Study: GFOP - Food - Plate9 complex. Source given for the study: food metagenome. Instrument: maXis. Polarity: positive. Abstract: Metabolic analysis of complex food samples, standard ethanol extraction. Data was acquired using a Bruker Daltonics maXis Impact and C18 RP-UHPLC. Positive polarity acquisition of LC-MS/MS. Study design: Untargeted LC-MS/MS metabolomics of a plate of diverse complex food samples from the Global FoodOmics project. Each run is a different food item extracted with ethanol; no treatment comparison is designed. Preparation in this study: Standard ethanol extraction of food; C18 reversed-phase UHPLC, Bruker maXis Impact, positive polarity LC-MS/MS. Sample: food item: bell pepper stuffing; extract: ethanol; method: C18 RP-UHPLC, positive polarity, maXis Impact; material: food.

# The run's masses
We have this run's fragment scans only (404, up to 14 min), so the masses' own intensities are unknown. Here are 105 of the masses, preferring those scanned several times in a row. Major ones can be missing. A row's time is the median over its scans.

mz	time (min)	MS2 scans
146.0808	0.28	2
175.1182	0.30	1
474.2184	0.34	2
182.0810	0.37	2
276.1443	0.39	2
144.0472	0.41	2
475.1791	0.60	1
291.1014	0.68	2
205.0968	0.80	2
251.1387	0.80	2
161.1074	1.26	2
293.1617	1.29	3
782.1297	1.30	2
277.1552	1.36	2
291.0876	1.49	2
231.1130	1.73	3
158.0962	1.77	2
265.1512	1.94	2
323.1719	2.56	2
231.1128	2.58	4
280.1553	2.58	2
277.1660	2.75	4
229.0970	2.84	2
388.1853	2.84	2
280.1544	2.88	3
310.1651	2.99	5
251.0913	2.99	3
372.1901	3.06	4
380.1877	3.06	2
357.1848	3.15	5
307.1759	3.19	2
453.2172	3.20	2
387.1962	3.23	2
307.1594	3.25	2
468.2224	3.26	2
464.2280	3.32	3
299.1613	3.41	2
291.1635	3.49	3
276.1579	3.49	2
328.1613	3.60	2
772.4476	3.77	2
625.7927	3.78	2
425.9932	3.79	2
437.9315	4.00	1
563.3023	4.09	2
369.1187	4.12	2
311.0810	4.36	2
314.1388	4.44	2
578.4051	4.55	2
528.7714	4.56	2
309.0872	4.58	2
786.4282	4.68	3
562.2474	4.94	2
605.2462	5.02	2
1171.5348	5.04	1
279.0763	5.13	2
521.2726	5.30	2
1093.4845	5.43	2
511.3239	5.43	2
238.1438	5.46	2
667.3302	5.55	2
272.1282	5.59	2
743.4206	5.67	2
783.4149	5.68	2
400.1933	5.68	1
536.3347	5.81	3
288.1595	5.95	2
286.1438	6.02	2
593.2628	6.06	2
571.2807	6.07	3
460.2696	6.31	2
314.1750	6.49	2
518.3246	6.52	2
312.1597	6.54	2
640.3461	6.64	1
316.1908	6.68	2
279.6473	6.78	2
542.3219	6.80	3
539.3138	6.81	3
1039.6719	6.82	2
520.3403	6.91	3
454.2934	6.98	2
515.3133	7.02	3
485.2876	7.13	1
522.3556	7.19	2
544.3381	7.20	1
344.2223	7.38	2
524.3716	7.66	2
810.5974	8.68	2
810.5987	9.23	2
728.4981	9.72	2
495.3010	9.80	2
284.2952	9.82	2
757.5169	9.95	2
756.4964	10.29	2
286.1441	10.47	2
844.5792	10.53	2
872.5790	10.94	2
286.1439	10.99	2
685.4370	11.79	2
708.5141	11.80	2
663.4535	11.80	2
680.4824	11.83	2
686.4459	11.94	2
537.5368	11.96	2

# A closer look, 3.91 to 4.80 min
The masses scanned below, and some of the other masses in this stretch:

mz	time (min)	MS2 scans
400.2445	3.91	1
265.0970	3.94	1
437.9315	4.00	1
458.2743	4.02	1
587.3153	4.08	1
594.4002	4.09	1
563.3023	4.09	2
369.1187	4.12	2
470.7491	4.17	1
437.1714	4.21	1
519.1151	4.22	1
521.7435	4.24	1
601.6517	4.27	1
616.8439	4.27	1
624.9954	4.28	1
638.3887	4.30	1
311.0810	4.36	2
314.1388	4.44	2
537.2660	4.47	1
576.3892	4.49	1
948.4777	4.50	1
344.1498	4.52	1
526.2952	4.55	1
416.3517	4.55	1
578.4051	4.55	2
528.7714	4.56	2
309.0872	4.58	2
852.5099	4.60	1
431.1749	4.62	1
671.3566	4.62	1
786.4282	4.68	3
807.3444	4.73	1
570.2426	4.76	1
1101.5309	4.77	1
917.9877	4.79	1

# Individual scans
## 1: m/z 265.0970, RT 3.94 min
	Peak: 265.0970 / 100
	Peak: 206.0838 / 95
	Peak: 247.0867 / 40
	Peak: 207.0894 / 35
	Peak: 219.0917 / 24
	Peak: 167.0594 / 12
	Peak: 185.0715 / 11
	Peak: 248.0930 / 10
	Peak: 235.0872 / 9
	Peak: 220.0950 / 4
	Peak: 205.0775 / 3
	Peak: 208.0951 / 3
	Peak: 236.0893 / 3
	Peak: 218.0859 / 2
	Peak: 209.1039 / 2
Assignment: [M+H]+ of C16H12N2O2, probably Perlolyrine, OCc1ccc(-c2nccc3c2[nH]c2ccccc23)o1.
Ranked candidates for C16H12N2O2 [M+H]+:
Perlolyrine, OCc1ccc(-c2nccc3c2[nH]c2ccccc23)o1: 74%
something else: 26%
Annotated peaks:
265.0970: C16H13N2O2+ precursor
247.0867: C16H11N2O+
219.0917: C15H11N2+
206.0838: C14H10N2+•
167.0594: C11H7N2+ from *c1nccc2c1[nH]c1ccccc12

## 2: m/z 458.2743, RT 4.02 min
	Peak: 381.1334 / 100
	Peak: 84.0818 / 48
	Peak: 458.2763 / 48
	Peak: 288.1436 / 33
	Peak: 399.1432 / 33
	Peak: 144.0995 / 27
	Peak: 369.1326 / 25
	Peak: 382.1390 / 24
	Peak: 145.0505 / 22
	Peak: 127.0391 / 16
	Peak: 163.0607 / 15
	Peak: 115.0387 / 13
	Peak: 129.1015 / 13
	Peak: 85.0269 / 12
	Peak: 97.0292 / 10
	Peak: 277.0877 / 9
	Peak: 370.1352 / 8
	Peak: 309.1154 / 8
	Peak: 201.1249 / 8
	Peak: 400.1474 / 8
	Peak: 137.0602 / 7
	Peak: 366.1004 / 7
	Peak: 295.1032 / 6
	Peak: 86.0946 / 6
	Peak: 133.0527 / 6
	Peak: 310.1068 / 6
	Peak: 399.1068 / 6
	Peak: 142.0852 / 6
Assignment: By mass alone: 145.0505 C7H5N4+, 129.1015 C6H13N2O+, 127.0391 C6H7O3+, 115.0387 C5H7O3+.

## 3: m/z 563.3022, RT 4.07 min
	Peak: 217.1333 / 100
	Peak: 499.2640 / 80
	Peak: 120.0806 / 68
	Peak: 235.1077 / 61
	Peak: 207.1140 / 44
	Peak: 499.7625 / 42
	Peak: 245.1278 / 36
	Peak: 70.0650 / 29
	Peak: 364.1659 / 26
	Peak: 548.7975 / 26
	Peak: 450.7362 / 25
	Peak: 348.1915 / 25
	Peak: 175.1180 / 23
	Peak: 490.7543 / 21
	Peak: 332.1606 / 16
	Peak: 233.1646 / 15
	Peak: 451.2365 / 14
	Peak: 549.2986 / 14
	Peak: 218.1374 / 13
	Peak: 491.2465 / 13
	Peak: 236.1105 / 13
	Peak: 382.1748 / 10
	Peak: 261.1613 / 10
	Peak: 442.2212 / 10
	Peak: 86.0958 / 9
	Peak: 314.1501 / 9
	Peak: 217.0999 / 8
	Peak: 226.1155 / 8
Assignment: By mass alone: 120.0806 C8H10N+, 86.0958 C5H12N+, 70.0650 C4H8N+. Possible markers: 120.0806 (phenylalanine immonium), 70.0650 (proline immonium).

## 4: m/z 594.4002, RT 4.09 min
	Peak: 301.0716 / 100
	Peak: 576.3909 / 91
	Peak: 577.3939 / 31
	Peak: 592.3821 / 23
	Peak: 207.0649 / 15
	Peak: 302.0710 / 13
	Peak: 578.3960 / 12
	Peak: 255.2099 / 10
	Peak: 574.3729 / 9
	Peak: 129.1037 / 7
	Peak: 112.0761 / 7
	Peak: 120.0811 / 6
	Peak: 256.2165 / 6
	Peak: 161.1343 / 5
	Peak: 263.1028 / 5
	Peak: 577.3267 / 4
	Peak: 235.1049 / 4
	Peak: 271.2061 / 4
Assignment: Ion C33H56NO8+, likely [M+H]+ of C33H55NO8; structure open.

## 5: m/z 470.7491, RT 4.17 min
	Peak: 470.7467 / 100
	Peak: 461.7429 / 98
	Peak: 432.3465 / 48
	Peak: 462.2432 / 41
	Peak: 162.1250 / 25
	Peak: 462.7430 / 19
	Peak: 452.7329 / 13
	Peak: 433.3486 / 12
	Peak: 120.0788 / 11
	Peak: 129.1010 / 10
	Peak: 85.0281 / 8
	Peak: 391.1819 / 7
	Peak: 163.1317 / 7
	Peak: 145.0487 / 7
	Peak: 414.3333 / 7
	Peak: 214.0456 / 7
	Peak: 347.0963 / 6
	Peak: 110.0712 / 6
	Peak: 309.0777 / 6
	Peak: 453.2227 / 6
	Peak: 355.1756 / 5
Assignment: By mass alone: 110.0712 C5H8N3+, 85.0281 C4H5O2+.

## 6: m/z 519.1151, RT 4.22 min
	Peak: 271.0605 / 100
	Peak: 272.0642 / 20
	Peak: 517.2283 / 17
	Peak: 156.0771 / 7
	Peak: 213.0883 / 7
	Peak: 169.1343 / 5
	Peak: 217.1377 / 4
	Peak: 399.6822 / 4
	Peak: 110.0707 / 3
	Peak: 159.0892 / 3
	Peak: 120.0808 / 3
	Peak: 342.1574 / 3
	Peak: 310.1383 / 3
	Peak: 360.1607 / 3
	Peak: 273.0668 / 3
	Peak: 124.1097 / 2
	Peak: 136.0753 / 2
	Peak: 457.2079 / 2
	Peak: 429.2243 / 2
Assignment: Ion formula probably C24H23O13+.

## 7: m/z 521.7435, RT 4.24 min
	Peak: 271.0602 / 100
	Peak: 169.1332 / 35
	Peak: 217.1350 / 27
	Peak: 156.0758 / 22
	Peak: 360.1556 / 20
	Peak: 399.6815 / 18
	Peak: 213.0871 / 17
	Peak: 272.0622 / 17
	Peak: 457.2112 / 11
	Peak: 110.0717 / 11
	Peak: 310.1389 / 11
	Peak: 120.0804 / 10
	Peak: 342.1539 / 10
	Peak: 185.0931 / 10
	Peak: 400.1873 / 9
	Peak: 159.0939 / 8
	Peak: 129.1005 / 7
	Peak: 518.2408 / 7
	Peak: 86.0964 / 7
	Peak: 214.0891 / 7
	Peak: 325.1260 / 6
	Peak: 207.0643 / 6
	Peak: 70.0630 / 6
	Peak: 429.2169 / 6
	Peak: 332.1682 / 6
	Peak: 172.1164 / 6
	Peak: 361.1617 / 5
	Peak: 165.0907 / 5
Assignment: By mass alone: 169.1332 C9H17N2O+, 165.0907 C10H13O2+, 156.0758 C6H10N3O2+, 120.0804 C8H10N+, 86.0964 C5H12N+.

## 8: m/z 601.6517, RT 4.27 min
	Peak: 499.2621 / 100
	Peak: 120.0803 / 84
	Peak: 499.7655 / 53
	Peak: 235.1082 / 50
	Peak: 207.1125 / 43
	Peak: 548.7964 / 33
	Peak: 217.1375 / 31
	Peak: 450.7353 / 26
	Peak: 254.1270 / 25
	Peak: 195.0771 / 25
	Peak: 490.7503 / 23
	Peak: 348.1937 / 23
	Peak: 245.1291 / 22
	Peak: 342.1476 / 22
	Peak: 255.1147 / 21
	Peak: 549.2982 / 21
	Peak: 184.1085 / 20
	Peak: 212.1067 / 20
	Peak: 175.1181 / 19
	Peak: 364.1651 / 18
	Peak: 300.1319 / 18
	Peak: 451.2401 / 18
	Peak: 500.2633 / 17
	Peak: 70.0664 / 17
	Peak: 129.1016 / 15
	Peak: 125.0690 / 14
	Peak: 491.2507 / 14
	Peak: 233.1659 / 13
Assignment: By mass alone: 129.1016 C6H13N2O+, 120.0803 C8H10N+. Possible markers: 120.0803 (phenylalanine immonium).

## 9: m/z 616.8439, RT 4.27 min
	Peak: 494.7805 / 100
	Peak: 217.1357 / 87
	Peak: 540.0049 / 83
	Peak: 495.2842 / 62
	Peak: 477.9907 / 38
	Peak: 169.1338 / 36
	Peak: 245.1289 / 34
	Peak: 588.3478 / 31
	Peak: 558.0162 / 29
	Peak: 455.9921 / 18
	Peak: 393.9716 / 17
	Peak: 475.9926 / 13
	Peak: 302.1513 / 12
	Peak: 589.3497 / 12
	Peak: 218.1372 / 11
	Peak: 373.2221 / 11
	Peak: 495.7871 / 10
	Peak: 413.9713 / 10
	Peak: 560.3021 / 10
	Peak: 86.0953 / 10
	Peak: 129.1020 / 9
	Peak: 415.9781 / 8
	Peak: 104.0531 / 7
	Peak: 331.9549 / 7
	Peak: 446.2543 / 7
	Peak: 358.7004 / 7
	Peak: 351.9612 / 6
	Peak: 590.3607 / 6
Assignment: By mass alone: 129.1020 C6H13N2O+.

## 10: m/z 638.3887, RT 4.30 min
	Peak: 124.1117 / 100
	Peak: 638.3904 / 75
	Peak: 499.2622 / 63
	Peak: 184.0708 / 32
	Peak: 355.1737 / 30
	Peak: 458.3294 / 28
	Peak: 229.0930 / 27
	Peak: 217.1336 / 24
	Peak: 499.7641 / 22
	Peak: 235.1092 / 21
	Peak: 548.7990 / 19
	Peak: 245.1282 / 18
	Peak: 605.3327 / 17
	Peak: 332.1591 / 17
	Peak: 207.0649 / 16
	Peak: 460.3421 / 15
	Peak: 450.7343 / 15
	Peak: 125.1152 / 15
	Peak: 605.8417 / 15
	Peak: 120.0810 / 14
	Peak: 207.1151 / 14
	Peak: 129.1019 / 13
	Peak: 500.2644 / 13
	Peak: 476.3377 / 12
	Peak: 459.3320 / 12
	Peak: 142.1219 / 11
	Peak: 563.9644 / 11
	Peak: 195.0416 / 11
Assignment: By mass alone: 142.1219 C8H16NO+, 129.1019 C6H13N2O+, 124.1117 C8H14N+, 120.0810 C8H10N+.

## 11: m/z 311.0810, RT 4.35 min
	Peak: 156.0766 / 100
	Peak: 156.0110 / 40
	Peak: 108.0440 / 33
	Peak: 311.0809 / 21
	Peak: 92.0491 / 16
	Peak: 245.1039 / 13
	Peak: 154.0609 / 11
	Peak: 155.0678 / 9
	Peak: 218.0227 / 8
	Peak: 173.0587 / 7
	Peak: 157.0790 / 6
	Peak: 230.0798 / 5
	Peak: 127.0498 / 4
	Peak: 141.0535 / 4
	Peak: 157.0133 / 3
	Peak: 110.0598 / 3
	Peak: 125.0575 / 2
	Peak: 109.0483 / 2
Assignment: [M+H]+ of C12H14N4O4S, probably Sulfadimethoxine, COc1cc(NS(=O)(=O)c2ccc(N)cc2)nc(OC)n1. Class: Benzene and substituted derivatives.
Ranked candidates for C12H14N4O4S [M+H]+:
Sulfadimethoxine, COc1cc(NS(=O)(=O)c2ccc(N)cc2)nc(OC)n1: 79%
sulphamoprine, COc1cc(OC)nc(NS(=O)(=O)c2ccc(N)cc2)n1: 9%
Sulfadoxine, COc1ncnc(NS(=O)(=O)c2ccc(N)cc2)c1OC: 5%
something else: 7%
Annotated peaks:
311.0809: C12H15N4O4S+ precursor
218.0227: C6H8N3O4S+ from *S(=O)(=O)Nc1cc(OC)nc(OC)n1
156.0766: C6H10N3O2+ from *Nc1cc(OC)nc(OC)n1
156.0110: C6H6NO2S+ from *S(=O)(=O)c1ccc(N)cc1
154.0609: C6H8N3O2+ from *Nc1cc(OC)nc(OC)n1
141.0535: C7H9O3+
127.0498: C5H7N2O2+
108.0440: C6H6NO+
92.0491: C6H6N+ from *c1ccc(N)cc1

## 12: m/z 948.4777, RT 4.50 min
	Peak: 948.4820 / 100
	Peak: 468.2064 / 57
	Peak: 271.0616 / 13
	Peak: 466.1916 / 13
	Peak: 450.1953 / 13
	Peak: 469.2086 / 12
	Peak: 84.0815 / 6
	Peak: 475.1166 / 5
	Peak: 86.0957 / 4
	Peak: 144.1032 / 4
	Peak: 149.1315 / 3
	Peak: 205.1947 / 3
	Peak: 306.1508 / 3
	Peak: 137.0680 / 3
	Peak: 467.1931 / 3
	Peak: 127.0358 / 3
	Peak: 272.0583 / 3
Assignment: By mass alone: 149.1315 C11H17+, 86.0957 C5H12N+.

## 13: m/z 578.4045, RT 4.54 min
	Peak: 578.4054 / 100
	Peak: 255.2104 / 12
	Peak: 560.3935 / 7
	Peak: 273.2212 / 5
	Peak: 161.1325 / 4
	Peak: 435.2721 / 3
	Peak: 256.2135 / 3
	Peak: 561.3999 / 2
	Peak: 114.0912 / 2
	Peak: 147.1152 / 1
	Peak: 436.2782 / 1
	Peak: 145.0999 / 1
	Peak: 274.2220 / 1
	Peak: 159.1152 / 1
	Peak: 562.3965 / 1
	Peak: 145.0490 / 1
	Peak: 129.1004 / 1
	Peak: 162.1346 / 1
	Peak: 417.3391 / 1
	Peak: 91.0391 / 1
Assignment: [M+H]+ of C33H55NO7; probably CC1CCC2(NC1)OC1CC3C4CCC5CC(OC6OC(CO)C(O)C(O)C6O)CCC5(C)C4CCC3(C)C1C2C or a near isomer. Class: Steroids and steroid derivatives.
Annotated peaks:
578.4054: C33H56NO7+ precursor
561.3999: C33H55NO6+•
560.3935: C33H54NO6+
435.2721: C25H39O6+
273.2212: C19H29O+
255.2104: C19H27+
161.1325: C12H17+
145.0999: C11H13+
145.0490: C6H9O4+
114.0912: C6H12NO+
91.0391: C3H7O3+

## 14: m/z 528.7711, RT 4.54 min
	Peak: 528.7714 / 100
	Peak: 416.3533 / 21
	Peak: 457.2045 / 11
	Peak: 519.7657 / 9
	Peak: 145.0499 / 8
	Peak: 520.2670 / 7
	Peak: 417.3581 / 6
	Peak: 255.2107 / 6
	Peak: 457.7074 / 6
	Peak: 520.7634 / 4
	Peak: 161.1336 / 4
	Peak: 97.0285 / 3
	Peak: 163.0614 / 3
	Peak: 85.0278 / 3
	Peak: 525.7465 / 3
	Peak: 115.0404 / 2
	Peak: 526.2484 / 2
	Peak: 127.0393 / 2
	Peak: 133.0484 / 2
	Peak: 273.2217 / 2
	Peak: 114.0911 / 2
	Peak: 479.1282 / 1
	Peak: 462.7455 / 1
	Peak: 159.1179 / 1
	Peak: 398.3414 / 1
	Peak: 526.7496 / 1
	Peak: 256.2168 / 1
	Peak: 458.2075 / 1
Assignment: By mass alone: 114.0911 C6H12NO+, 97.0285 C5H5O2+, 85.0278 C4H5O2+.

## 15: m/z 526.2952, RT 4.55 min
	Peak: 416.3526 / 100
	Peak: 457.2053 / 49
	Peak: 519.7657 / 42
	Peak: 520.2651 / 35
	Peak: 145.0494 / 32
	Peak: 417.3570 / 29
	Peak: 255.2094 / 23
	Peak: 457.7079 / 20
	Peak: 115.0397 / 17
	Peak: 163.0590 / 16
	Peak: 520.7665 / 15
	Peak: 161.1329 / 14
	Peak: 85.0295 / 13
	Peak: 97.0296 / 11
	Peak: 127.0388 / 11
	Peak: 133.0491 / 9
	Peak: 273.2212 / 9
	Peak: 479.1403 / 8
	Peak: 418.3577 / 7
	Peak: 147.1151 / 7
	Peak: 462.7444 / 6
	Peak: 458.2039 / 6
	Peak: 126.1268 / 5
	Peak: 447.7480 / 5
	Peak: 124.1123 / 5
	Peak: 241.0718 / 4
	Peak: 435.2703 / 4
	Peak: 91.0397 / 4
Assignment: By mass alone: 145.0494 C6H9O4+, 133.0491 C5H9O4+, 127.0388 C6H7O3+, 126.1268 C8H16N+.

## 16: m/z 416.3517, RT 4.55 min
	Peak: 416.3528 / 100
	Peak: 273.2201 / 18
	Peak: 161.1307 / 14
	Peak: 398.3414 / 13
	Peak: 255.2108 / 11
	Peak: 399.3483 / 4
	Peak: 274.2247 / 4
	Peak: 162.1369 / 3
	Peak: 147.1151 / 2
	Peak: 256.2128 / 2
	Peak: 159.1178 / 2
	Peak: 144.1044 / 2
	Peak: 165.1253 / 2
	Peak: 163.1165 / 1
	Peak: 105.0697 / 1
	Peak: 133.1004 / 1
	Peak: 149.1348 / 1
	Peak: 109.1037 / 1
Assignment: By mass alone: 133.1004 C10H13+, 105.0697 C8H9+.

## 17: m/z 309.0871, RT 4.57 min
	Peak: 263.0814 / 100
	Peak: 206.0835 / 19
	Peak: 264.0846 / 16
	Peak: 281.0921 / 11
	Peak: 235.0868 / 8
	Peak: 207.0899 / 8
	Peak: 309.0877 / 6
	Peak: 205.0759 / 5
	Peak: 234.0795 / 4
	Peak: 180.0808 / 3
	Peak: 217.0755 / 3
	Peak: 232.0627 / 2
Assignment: [M+H]+ of C17H12N2O4, probably Flazin, O=C(O)c1cc2c([nH]c3ccccc32)c(-c2ccc(CO)o2)n1. Class: Harmala alkaloids.
Ranked candidates for C17H12N2O4 [M+H]+:
Flazin, O=C(O)c1cc2c([nH]c3ccccc32)c(-c2ccc(CO)o2)n1: 81%
something else: 19%
Annotated peaks:
309.0877: C17H13N2O4+ precursor
281.0921: C16H13N2O3+
263.0814: C16H11N2O2+
235.0868: C15H11N2O+
206.0835: C14H10N2+•
205.0759: C14H9N2+

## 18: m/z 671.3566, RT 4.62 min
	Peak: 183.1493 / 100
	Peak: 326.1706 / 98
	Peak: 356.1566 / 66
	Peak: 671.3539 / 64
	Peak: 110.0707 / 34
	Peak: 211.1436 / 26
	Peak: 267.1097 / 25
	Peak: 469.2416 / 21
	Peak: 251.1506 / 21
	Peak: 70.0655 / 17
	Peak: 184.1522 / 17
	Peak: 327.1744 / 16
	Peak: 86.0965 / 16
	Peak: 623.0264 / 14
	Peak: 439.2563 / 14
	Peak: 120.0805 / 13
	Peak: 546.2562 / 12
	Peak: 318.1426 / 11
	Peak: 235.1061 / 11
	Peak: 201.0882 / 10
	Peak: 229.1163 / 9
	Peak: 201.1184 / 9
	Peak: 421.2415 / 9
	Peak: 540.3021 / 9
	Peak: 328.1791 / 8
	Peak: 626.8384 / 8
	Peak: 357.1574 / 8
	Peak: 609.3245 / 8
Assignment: By mass alone: 120.0805 C8H10N+, 110.0707 C5H8N3+, 86.0965 C5H12N+, 70.0655 C4H8N+. Possible markers: 110.0707 (histidine immonium), 86.0965 (leucine or isoleucine immonium), 70.0655 (proline immonium).

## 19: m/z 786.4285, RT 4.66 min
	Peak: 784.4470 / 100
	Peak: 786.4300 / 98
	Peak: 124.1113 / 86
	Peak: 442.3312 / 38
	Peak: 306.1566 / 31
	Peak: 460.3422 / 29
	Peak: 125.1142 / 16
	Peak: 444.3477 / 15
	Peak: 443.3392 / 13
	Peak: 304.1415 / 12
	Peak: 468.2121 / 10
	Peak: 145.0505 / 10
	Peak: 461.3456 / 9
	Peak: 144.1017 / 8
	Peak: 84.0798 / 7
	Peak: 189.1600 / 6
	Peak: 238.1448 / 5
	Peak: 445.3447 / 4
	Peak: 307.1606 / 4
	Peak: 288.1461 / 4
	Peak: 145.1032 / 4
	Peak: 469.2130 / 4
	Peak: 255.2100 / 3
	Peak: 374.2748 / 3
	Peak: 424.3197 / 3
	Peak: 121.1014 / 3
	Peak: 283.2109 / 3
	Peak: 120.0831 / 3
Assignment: By mass alone: 145.0505 C7H5N4+, 144.1017 C7H14NO2+, 124.1113 C8H14N+.

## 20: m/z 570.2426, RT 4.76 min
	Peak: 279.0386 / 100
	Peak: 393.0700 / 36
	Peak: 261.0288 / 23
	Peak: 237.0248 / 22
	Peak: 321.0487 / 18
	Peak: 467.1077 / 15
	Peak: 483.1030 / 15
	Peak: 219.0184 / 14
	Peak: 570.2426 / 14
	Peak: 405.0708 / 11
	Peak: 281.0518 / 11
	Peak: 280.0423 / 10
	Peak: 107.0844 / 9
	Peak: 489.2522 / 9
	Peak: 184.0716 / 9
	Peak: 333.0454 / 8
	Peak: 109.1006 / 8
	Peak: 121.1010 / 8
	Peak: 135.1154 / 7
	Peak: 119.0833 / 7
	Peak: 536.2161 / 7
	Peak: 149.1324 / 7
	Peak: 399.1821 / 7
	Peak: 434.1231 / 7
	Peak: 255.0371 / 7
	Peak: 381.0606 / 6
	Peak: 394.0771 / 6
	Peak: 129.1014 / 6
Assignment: By mass alone: 149.1324 C11H17+, 121.1010 C9H13+, 109.1006 C8H13+.

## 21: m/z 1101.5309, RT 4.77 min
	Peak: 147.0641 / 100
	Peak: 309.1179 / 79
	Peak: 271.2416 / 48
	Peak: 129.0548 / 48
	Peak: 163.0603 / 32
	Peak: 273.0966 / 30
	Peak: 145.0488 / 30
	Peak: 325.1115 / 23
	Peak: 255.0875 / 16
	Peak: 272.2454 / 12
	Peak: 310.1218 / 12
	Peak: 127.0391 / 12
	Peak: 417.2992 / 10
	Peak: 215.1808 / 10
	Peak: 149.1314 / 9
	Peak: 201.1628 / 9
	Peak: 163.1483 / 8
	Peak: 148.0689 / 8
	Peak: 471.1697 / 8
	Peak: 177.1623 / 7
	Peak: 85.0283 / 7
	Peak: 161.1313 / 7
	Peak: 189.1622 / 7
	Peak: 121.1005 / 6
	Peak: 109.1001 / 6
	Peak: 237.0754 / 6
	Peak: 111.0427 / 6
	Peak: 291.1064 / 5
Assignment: Ion C50H85O26+, likely [M+H]+ of C50H84O26; structure open. Class: Prenol lipids.
Ranked candidates for C50H84O26 [M+H]+:
C=CC(C)(CCC=C(C)CCC=C(C)CCC=C(C)COC1OC(COC2OC(C)C(O)C(O)C2O)C(O)C(O)C1OC1OC(CO)C(O)C(O)C1O)OC1OC(CO)C(O)C(O)C1OC1OC(CO)C(O)C(O)C1O: 20%
Capsianoside III, C=CC(C)(CCC=C(C)CCC=C(C)CCC=C(C)COC1OC(CO)C(O)C(O)C1OC1OC(COC2OC(C)C(O)C(O)C2O)C(O)C(O)C1O)OC1OC(CO)C(O)C(O)C1OC1OC(CO)C(O)C(O)C1O: 17%
C=CC(C)(CCC=C(C)CCC=C(C)CCC=C(C)COC1OC(COC2OC(C)C(O)C(O)C2O)C(O)C(O)C1OC1OC(CO)C(O)C(O)C1O)OC1OC(CO)C(OC2OC(CO)C(O)C(O)C2O)C(O)C1O: 5%
C=CC(C)(CCC=C(C)CCC=C(C)C(O)CC=C(C)COC1OC(COC2OC(C)C(O)C(O)C2O)C(OC2OC(C)C(O)C(O)C2O)C(O)C1O)OC1OC(CO)C(O)C(O)C1OC1OC(CO)C(O)C(O)C1O: 4%
something else: 54%
Annotated peaks:
471.1697: C18H31O14+
417.2992: C26H41O4+
325.1115: C12H21O10+
309.1179: C12H21O9+
291.1064: C12H19O8+
273.0966: C12H17O7+
271.2416: C20H31+
237.0754: C12H13O5+
201.1628: C15H21+
177.1623: C13H21+
163.1483: C12H19+
163.0603: C6H11O5+
161.1313: C12H17+
149.1314: C11H17+
147.0641: C6H11O4+
145.0488: C6H9O4+
129.0548: C6H9O3+
127.0391: C6H7O3+
121.1005: C9H13+
109.1001: C8H13+
85.0283: C4H5O2+

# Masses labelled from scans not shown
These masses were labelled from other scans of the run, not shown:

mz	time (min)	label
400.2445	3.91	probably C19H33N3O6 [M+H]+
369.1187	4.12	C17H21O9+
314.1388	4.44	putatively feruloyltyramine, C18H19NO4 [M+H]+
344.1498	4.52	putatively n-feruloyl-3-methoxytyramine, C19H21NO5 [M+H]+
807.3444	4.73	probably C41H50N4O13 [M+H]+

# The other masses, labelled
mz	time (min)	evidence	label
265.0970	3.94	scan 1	likely Perlolyrine, C16H12N2O2 [M+H]+
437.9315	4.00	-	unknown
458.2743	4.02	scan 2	unknown
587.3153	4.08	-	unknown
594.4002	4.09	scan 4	probably C33H55NO8 [M+H]+
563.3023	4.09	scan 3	unknown
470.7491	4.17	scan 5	unknown
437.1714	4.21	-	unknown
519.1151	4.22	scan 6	tentatively C24H23O13+
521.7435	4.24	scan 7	unknown
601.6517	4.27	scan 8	unknown
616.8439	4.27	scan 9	unknown
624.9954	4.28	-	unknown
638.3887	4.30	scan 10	unknown
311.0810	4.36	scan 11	likely Sulfadimethoxine, C12H14N4O4S [M+H]+, often an added standard
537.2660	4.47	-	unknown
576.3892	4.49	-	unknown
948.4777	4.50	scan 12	unknown
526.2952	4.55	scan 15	unknown
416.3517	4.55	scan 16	unknown
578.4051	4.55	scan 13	likely CC1CCC2(NC1)OC1CC3C4CCC5CC(OC6OC(CO)C(O)C(O)C6O)CCC5(C)C4CCC3(C)C1C2C or an isomer, C33H55NO7 [M+H]+
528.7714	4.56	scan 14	unknown
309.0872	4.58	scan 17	likely Flazin, C17H12N2O4 [M+H]+
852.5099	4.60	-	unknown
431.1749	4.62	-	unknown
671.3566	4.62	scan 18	unknown
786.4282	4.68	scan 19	unknown
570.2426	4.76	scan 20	unknown
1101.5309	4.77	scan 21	probably C50H84O26 [M+H]+
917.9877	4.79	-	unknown